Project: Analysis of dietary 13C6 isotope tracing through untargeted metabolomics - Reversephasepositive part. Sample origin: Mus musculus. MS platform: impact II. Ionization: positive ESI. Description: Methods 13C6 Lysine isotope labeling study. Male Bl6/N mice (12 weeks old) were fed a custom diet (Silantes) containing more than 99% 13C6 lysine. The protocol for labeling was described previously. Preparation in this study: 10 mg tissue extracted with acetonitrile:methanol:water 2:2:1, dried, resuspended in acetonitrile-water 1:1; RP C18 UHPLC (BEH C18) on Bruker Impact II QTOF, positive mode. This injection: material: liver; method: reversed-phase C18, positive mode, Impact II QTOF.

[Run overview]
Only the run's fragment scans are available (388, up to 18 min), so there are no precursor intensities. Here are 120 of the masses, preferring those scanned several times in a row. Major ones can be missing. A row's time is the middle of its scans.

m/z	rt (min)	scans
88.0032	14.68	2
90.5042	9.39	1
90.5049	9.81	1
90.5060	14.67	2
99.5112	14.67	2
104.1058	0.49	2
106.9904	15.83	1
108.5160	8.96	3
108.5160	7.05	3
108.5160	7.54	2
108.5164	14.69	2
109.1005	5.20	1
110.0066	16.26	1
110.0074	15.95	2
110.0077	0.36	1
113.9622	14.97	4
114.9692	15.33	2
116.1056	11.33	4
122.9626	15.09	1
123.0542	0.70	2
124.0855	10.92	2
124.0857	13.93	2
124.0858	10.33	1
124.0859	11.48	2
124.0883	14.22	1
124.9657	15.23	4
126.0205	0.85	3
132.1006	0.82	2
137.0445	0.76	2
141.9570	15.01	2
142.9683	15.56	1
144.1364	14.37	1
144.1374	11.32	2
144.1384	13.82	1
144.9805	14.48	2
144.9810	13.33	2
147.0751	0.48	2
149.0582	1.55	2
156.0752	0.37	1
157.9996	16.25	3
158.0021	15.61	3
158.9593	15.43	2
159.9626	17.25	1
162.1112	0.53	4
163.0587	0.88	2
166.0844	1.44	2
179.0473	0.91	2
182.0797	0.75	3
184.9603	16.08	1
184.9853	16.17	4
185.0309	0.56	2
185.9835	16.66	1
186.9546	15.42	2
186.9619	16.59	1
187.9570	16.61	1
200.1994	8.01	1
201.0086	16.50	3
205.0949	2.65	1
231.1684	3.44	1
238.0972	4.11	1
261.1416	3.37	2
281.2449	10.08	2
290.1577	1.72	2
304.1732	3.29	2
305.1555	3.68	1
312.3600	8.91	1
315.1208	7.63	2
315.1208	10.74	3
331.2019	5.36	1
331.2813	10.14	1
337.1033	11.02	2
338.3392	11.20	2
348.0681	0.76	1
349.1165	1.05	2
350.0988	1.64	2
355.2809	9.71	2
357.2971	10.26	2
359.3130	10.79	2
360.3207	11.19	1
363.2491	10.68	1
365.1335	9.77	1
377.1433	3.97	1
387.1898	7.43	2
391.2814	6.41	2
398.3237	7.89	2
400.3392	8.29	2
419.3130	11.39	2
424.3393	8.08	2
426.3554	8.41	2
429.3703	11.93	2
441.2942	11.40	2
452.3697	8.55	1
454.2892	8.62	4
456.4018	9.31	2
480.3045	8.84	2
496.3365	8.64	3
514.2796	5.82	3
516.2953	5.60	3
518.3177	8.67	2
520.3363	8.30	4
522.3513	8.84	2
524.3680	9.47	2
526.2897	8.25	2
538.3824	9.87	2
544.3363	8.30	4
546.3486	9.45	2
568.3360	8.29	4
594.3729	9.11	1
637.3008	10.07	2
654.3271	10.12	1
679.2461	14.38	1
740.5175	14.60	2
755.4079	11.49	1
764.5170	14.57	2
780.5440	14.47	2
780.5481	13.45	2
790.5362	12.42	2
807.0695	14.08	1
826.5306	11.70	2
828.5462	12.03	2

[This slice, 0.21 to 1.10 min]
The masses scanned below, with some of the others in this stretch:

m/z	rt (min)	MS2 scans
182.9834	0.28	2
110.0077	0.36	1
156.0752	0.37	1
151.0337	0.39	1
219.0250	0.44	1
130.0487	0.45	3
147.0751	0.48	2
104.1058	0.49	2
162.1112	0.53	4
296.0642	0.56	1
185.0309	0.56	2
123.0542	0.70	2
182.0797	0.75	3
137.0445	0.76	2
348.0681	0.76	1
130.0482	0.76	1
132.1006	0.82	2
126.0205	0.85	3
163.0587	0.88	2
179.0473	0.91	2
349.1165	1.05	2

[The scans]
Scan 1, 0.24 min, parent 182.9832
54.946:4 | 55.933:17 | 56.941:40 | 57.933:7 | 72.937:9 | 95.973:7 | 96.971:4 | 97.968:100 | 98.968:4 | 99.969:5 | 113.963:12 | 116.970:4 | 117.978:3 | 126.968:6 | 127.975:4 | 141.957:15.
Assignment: Reads as inorganic or metal-containing ion. Confidence 0.80.

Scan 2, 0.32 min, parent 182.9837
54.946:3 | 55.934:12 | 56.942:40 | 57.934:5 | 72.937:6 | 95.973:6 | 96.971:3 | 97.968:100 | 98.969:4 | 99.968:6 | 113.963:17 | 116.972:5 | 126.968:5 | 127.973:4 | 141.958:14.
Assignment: Reads as inorganic or metal-containing ion. Confidence 0.80.

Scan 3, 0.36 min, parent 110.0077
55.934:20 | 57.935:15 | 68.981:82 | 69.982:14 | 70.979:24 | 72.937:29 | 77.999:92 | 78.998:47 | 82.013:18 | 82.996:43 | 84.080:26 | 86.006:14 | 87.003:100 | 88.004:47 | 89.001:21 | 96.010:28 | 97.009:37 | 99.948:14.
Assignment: Reads as magnesium adduct ion (MgC3H4NO2+). A better scan would help confirm this. Confidence 0.72.

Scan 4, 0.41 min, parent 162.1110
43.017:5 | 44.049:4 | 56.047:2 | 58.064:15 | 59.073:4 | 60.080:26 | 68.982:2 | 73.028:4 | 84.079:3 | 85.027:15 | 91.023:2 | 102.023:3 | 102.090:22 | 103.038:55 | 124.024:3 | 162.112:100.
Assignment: Ion formula C7H16NO3+; adduct and structure open. Confidence 1.00. Likely class: Organonitrogen compounds.
Fragment ions:
43.017 C2H3O+ (C5H13NO2 lost)
44.049 C2H6N+ (C5H10O3 lost)
58.064 C3H8N+ (C4H8O3 lost)
60.080 C3H10N+ (C4H6O3 lost)
73.028 C3H5O2+ (C4H11NO lost)
85.027 C4H5O2+
102.090 C5H12NO+ (C2H4O2 lost)
103.038 C4H7O3+ (C3H9N lost)
162.112 precursor

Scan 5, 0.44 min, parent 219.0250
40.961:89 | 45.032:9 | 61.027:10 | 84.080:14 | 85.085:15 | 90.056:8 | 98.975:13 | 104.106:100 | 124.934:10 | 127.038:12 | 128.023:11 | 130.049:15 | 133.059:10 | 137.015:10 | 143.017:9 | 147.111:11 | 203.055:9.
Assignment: Reads as inorganic or metal-containing ion. A better scan would help confirm this. Confidence 0.77.

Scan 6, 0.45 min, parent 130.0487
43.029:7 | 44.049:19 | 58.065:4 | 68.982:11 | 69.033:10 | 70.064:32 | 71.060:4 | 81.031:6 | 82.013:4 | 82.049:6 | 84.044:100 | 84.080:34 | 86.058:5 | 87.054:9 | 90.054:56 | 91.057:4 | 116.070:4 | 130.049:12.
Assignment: Ion C5H8NO3+, likely [M+H]+ of C5H7NO3; structure open. Confidence 0.81.
Fragment ions:
44.049 C2H6N+ (C3H2O3 lost)
58.065 C3H8N+ (C2O3 lost)
69.033 C4H5O+ (CH3NO2 lost)
84.044 C4H6NO+ (CH2O2 lost)
130.049 precursor

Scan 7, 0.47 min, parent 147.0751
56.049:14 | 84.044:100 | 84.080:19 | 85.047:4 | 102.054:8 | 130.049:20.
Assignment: Neutral formula C5H10N2O3 ([M+H]+); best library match Glutamine, SMILES NC(=O)CCC(N)C(=O)O. Compound class: Organic acids and derivatives > Carboxylic acids and derivatives.
Fragment ions:
56.049 C3H6N+ (C2H5NO3 lost)
84.044 C4H6NO+ (CH5NO2 lost)
102.054 C4H8NO2+ (CH3NO lost)
130.049 C5H8NO3+ (NH3 lost)

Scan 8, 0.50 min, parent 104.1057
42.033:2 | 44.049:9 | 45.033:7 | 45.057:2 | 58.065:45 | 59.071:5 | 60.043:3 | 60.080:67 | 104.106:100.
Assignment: Choline, C5H14NO, [M]+, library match (level 2). SMILES C[N+](C)(C)CCO. Belongs to Organic nitrogen compounds > Organonitrogen compounds.
Fragment ions:
42.033 C2H4N+
44.049 C2H6N+ (C3H8O lost)
45.033 C2H5O+ (C3H9N lost)
58.065 C3H8N+ dimethyliminium
60.080 C3H10N+ protonated trimethylamine
104.106 precursor

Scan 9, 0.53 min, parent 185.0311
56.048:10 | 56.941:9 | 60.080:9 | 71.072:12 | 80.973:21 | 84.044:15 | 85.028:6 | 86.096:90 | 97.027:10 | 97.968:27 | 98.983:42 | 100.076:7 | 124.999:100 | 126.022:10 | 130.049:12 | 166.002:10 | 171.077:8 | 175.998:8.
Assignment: Comes out with scan 7, and the two masses fit one molecule, C5H10N2O3, as [M+H]+ there and [M+K]+ here. Going by this scan only: No formula scored well. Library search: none.

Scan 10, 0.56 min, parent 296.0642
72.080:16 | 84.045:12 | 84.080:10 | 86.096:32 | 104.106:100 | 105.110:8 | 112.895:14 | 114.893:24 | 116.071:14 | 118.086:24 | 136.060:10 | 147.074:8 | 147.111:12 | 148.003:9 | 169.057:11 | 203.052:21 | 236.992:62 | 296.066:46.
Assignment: Mass differences fit C3H9N to 236.992. Low-mass fragments fit 147.111 C6H15N2O2+, 118.086 C5H12NO2+, 116.071 C5H10NO2+, 104.106 C5H14NO+, 86.096 C5H12N+, 84.080 C5H10N+, 84.045 C4H6NO+, 72.080 C4H10N+. Commonly read as 104.106 (choline), 86.096 (leucine or isoleucine immonium), though other structures fit. No formula scored well. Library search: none.

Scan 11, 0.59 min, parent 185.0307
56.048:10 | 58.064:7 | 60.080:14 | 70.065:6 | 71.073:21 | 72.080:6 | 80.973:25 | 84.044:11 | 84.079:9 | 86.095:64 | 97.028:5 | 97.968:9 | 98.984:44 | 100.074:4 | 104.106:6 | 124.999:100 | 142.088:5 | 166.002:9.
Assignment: Elutes with scan 7, and the two masses fit one molecule, C5H10N2O3, as [M+H]+ there and [M+K]+ here. Tentatively Glutamine, NC(=O)CCC(N)C(=O)O (C5H10N2O3, [M+K]+). Another ion of the same compound would help confirm this. Confidence 0.59.
Fragment ions:
56.048 C3H6N+ (C2H4KNO3 lost)
58.064 C3H8N+ (C2H2KNO3 lost)
60.080 C3H10N+ (C2KNO3 lost)
70.065 C4H8N+ (CH2KNO3 lost)
72.080 C4H10N+ (CKNO3 lost)
80.973 C2H2KO+ (C3H8N2O2 lost)
84.044 C4H6NO+ (CH4KNO2 lost)
97.028 C5H5O2+
98.984 C2H4KO2+ (C3H6N2O lost)
124.999 C4H6KO2+ (CH4N2O lost)

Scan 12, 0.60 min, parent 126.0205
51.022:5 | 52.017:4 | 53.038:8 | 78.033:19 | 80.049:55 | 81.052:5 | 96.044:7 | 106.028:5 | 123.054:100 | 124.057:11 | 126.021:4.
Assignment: Ion formula C2H8NO3S+; adduct and structure open. Some main peaks are unassigned, so the spectrum may be mixed.

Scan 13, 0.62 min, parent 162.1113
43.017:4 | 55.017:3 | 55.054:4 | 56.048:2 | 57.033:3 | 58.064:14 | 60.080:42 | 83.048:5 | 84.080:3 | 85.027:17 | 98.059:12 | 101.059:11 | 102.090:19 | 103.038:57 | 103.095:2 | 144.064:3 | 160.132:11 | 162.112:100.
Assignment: Tentative: Carnitine (C7H15NO3, [M+H]+), C[N+](C)(C)CC(O)CC(=O)[O-], or a close isomer. (Organonitrogen compounds).
Fragment ions:
57.033 C3H5O+ (C4H11NO2 lost)
58.064 C3H8N+ (C4H8O3 lost)
60.080 C3H10N+ (C4H6O3 lost)
85.027 C4H5O2+
102.090 C5H12NO+ (C2H4O2 lost)
103.038 C4H7O3+ (C3H9N lost)
162.112 precursor

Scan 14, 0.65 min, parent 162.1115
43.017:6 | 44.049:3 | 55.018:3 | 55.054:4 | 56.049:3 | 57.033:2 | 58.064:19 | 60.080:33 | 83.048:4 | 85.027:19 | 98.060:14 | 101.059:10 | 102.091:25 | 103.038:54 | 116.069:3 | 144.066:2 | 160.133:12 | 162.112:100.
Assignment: Ion formula C7H16NO3+; adduct and structure open. Confidence 1.00. Likely class: Organonitrogen compounds.
Fragment ions:
43.017 C2H3O+ (C5H13NO2 lost)
44.049 C2H6N+ (C5H10O3 lost)
55.018 C3H3O+
55.054 C4H7+ (C3H9NO3 lost)
56.049 C3H6N+ (C4H10O3 lost)
57.033 C3H5O+ (C4H11NO2 lost)
58.064 C3H8N+ (C4H8O3 lost)
60.080 C3H10N+ (C4H6O3 lost)
83.048 C5H7O+
85.027 C4H5O2+
98.060 C5H8NO+
101.059 C5H9O2+ (C2H7NO lost)
102.091 C5H12NO+ (C2H4O2 lost)
103.038 C4H7O3+ (C3H9N lost)
116.069 C5H10NO2+ (C2H6O lost)
162.112 precursor

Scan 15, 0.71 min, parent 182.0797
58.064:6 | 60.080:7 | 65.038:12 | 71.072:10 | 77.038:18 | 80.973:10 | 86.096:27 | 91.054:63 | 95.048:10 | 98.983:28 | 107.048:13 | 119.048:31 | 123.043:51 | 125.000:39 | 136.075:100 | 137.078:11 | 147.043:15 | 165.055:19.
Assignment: Tentatively Tyrosine, NC(Cc1ccc(O)cc1)C(=O)O (C9H11NO3, [M+H]+). Confidence 0.57. Likely class: Carboxylic acids and derivatives.
Ranked candidates for C9H11NO3 [M+H]+:
0.57 Tyrosine, NC(Cc1ccc(O)cc1)C(=O)O
0.43 none of these
Fragment ions:
58.064 C3H8N+ (C6H4O3 lost)
65.038 C5H5+ (C4H7NO3 lost)
77.038 C6H5+ (C3H7NO3 lost)
91.054 C7H7+ (C2H5NO3 lost)
95.048 C6H7O+ (C3H5NO2 lost)
107.048 C7H7O+ (C2H5NO2 lost)
119.048 C8H7O+ (CH5NO2 lost)
123.043 C7H7O2+ (C2H5NO lost)
136.075 C8H10NO+ (CH2O2 lost)
147.043 C9H7O2+ (H2O + NH3 lost)
165.055 C9H9O3+ (NH3 lost)

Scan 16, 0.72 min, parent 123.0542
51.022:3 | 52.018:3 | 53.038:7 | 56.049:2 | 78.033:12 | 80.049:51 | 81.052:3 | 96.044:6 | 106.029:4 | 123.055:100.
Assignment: [M+H]+, C6H6N2O, C(N)(=O)c1cccnc1, Nicotinamide [level 2]. Belongs to Organoheterocyclic compounds / Pyridines and derivatives.
Fragment ions:
51.022 C4H3+ (C2H4N2O lost)
52.018 C3H2N+ (C3H5NO lost)
53.038 C4H5+ (C2H2N2O lost)
78.033 C5H4N+ (CH3NO lost)
80.049 C5H6N+ (HNCO lost)
96.044 C5H6NO+ (HCN lost)
106.029 C6H4NO+ (NH3 lost)
123.055 precursor

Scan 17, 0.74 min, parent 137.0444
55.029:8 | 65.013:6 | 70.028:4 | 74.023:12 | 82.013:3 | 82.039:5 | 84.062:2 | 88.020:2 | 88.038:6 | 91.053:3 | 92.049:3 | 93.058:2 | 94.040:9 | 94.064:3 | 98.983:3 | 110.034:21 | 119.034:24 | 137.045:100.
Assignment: [M+H]+ of C5H4N4O. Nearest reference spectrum Hypoxanthine, c1nc(O)c2nc[nH]c2n1; the fit is partial, so an isomer is as likely. (Organoheterocyclic compounds > Imidazopyrimidines).
Fragment ions:
55.029 C2H3N2+ (C3H2N2O lost)
82.039 C3H4N3+ (C2HNO lost)
94.040 C4H4N3+ (HNCO lost)
110.034 C4H4N3O+ (HCN lost)
119.034 C5H3N4+ (H2O lost)
137.045 precursor

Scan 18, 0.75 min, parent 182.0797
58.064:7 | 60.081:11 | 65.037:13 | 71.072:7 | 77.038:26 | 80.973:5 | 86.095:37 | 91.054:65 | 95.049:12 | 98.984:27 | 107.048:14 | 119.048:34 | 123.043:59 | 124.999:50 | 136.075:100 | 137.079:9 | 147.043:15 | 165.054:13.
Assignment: Tentatively Tyrosine, NC(Cc1ccc(O)cc1)C(=O)O (C9H11NO3, [M+H]+). Confidence 0.57. Likely class: Carboxylic acids and derivatives.
Ranked candidates for C9H11NO3 [M+H]+:
0.57 Tyrosine, NC(Cc1ccc(O)cc1)C(=O)O
0.43 none of these
Fragment ions:
58.064 C3H8N+ (C6H4O3 lost)
65.037 C5H5+ (C4H7NO3 lost)
77.038 C6H5+ (C3H7NO3 lost)
91.054 C7H7+ (C2H5NO3 lost)
95.049 C6H7O+ (C3H5NO2 lost)
107.048 C7H7O+ (C2H5NO2 lost)
119.048 C8H7O+ (CH5NO2 lost)
123.043 C7H7O2+ (C2H5NO lost)
136.075 C8H10NO+ (CH2O2 lost)
147.043 C9H7O2+ (H2O + NH3 lost)
165.054 C9H9O3+ (NH3 lost)

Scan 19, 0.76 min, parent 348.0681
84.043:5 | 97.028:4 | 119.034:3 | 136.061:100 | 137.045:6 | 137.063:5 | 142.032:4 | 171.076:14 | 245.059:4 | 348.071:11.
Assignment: [M+H]+ of C10H14N5O7P, probably adenosine 5'-monophosphate, Nc1ncnc2c1ncn2C1OC(COP(=O)(O)O)C(O)C1O. Confidence 0.73. Likely class: Purine nucleotides. A better scan would help confirm this.
Ranked candidates for C10H14N5O7P [M+H]+:
0.73 adenosine 5'-monophosphate, Nc1ncnc2c1ncn2C1OC(COP(=O)(O)O)C(O)C1O
0.04 2'-Adenylic acid, Nc1ncnc2c1ncn2C1OC(CO)C(O)C1OP(=O)(O)O
0.03 3'-AMP, Nc1ncnc2c1ncn2C1OC(CO)C(OP(=O)(O)O)C1O
0.03 7-(5-O-phosphono-ribofuranosyl)-7H-purin-2-amine, N=c1nc2ncn(C3OC(COP(=O)(O)O)C(O)C3O)c2c[nH]1
0.17 none of these
Fragment ions:
84.043 C4H6NO+
136.061 C5H6N5+ protonated adenine
137.045 C5H5N4O+
171.076 C7H11N2O3+ (C3H4N3O4P lost)
348.071 precursor

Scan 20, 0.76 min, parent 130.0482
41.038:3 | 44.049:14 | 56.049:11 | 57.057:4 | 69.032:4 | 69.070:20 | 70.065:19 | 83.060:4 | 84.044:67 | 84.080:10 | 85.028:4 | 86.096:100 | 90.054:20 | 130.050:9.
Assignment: Ion formula C5H8NO3+; adduct and structure open. Confidence 0.99. Likely class: Carboxylic acids and derivatives.
Fragment ions:
44.049 C2H6N+ (C3H2O3 lost)
56.049 C3H6N+ (C2H2O3 lost)
84.044 C4H6NO+ (CH2O2 lost)
85.028 C4H5O2+ (CH3NO lost)
130.050 precursor

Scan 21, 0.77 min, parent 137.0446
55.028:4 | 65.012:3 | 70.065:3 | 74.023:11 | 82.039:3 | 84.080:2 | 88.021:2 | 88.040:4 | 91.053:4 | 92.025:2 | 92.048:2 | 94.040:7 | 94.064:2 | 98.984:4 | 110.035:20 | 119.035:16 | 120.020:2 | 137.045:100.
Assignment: [M+H]+ of C5H4N4O, probably Hypoxanthine, Oc1ncnc2nc[nH]c12. Confidence 0.71. Likely class: Imidazopyrimidines.
Ranked candidates for C5H4N4O [M+H]+:
0.71 Hypoxanthine, Oc1ncnc2nc[nH]c12
0.08 Allopurinol, Oc1ncnc2n[nH]cc12
0.05 3,4-dihydroimidazo[4,5-b]pyrazin-5-one, O=c1cnc2nc[nH]c2[nH]1
0.16 none of these
Fragment ions:
55.028 C2H3N2+ (C3H2N2O lost)
65.012 C3HN2+ (C2H4N2O lost)
82.039 C3H4N3+ (C2HNO lost)
94.040 C4H4N3+ (HNCO lost)
110.035 C4H4N3O+ (HCN lost)
119.035 C5H3N4+ (H2O lost)
137.045 precursor

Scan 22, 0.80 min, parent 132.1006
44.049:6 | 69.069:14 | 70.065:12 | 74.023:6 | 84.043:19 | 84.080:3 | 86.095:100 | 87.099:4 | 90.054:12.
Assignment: Tentatively Leucine, CC(C)CC(N)C(=O)O or a related isomer (C6H13NO2, [M+H]+). Confidence 0.64. Likely class: Carboxylic acids and derivatives.
Fragment ions:
44.049 C2H6N+ (C4H8O2 lost)
69.069 C5H9+ (CH5NO2 lost)
70.065 C4H8N+ (C2H6O2 lost)
74.023 C2H4NO2+ (C4H10 lost)
84.043 C4H6NO+
86.095 C5H12N+ (CH2O2 lost)
90.054 C3H8NO2+ (C3H6 lost)

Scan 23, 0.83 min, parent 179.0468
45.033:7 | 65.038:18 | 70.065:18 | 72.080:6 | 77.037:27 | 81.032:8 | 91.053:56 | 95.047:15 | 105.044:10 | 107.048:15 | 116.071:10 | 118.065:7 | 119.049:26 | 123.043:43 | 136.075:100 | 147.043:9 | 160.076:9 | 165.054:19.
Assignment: Low-mass fragments fit 116.071 C5H10NO2+, 91.053 C7H7+, 72.080 C4H10N+, 70.065 C4H8N+, 65.038 C5H5+, 45.033 C2H5O+. Commonly read as 91.053 (benzyl or tropylium), 70.065 (proline immonium), though other structures fit. No formula scored well. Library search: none.

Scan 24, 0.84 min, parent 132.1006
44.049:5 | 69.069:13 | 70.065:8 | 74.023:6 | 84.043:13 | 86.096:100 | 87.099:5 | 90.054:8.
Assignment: Tentatively Leucine, CC(C)CC(N)C(=O)O or a related isomer (C6H13NO2, [M+H]+). Confidence 0.64. Likely class: Carboxylic acids and derivatives.
Fragment ions:
44.049 C2H6N+ (C4H8O2 lost)
69.069 C5H9+ (CH5NO2 lost)
70.065 C4H8N+ (C2H6O2 lost)
74.023 C2H4NO2+ (C4H10 lost)
84.043 C4H6NO+
86.096 C5H12N+ (CH2O2 lost)
90.054 C3H8NO2+ (C3H6 lost)

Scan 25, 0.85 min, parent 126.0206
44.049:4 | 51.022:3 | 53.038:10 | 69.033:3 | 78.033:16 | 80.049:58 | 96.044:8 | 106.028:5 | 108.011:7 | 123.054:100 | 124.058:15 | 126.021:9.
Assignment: Ion formula C2H8NO3S+; adduct and structure open. Some main peaks are unassigned, so the spectrum may be mixed.

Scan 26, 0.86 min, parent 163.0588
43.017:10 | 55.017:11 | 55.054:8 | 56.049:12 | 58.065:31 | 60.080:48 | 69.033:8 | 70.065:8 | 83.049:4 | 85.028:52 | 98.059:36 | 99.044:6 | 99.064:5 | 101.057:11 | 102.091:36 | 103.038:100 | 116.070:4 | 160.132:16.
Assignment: Ion formula C6H11O5+; adduct and structure open.

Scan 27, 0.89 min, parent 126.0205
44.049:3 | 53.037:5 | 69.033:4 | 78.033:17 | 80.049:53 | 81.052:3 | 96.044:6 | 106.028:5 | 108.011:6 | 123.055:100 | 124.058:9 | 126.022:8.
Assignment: Ion formula C2H8NO3S+; adduct and structure open. Some main peaks are unassigned, so the spectrum may be mixed.

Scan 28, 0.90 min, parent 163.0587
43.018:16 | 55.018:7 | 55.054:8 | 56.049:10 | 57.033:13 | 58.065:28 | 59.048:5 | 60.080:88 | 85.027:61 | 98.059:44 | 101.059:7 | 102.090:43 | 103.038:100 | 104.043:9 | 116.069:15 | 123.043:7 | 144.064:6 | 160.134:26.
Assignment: Ion formula C6H11O5+; adduct and structure open.

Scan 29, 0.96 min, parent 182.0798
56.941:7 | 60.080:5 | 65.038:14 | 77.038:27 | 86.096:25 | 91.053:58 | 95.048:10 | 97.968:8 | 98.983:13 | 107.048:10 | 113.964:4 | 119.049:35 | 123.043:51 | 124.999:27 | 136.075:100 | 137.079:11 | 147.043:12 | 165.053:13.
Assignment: [M+H]+ of C9H11NO3, probably Tyrosine, NC(Cc1ccc(O)cc1)C(=O)O. Confidence 0.88. Likely class: Carboxylic acids and derivatives.
Ranked candidates for C9H11NO3 [M+H]+:
0.88 Tyrosine, NC(Cc1ccc(O)cc1)C(=O)O
0.12 none of these
Fragment ions:
65.038 C5H5+ (C4H7NO3 lost)
77.038 C6H5+ phenyl
91.053 C7H7+ benzyl/tropylium
95.048 C6H7O+ from *c1ccc(O)cc1
107.048 C7H7O+ hydroxybenzyl
119.049 C8H7O+ (CH5NO2 lost)
123.043 C7H7O2+ (C2H5NO lost)
136.075 C8H10NO+ tyrosine immonium
147.043 C9H7O2+ (H2O + NH3 lost)
165.053 C9H9O3+ (NH3 lost)

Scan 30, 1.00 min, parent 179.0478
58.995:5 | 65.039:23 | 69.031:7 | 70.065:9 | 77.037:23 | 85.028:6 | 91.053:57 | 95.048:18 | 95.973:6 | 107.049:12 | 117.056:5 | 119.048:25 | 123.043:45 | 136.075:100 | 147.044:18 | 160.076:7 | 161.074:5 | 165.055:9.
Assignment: Low-mass fragments fit 85.028 C4H5O2+, 70.065 C4H8N+, 65.039 C5H5+. No formula scored well. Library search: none.

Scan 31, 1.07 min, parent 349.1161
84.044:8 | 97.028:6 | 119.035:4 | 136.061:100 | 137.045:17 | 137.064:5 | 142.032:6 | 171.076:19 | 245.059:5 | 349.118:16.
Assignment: Low-mass fragments fit 97.028 C5H5O2+, 84.044 C4H6NO+. No formula scored well. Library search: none.

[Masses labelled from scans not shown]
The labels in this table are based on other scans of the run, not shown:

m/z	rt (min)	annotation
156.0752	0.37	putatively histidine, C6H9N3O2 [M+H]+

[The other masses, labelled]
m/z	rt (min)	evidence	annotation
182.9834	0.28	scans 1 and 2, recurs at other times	probably an inorganic or metal-containing ion (perhaps background, or a peak's tail)
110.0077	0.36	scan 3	probably a magnesium adduct ion
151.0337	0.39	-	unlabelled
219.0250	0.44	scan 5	probably an inorganic or metal-containing ion
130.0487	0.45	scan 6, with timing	probably [M+H-NH3]+ of the molecule that gives 147.0751 (putatively Glutamine)
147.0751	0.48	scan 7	putatively Glutamine, C5H10N2O3 [M+H]+
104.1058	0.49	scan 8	putatively Choline, C5H14NO [M]+
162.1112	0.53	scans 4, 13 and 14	tentatively Carnitine or an isomer, C7H15NO3 [M+H]+
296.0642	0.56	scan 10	unlabelled
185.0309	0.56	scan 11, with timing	probably [M+K]+ of the molecule that gives 147.0751 (putatively Glutamine)
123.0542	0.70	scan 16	putatively Nicotinamide, C6H6N2O [M+H]+
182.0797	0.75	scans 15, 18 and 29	likely Tyrosine, C9H11NO3 [M+H]+
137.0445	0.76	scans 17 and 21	likely Hypoxanthine, C5H4N4O [M+H]+
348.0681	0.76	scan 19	likely adenosine 5'-monophosphate, C10H14N5O7P [M+H]+
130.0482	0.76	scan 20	C5H8NO3+
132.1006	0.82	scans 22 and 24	tentatively Leucine or an isomer, C6H13NO2 [M+H]+
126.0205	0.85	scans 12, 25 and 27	probably C2H8NO3S+ (the spectrum may be mixed)
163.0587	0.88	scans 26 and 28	probably C6H11O5+
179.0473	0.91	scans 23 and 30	unlabelled
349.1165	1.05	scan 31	unlabelled

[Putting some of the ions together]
- At 0.48 min, 3 masses probably come from one molecule, putatively Glutamine (C5H10N2O3): 147.0751 [M+H]+, 185.0309 [M+K]+ and 130.0487 [M+H-NH3]+.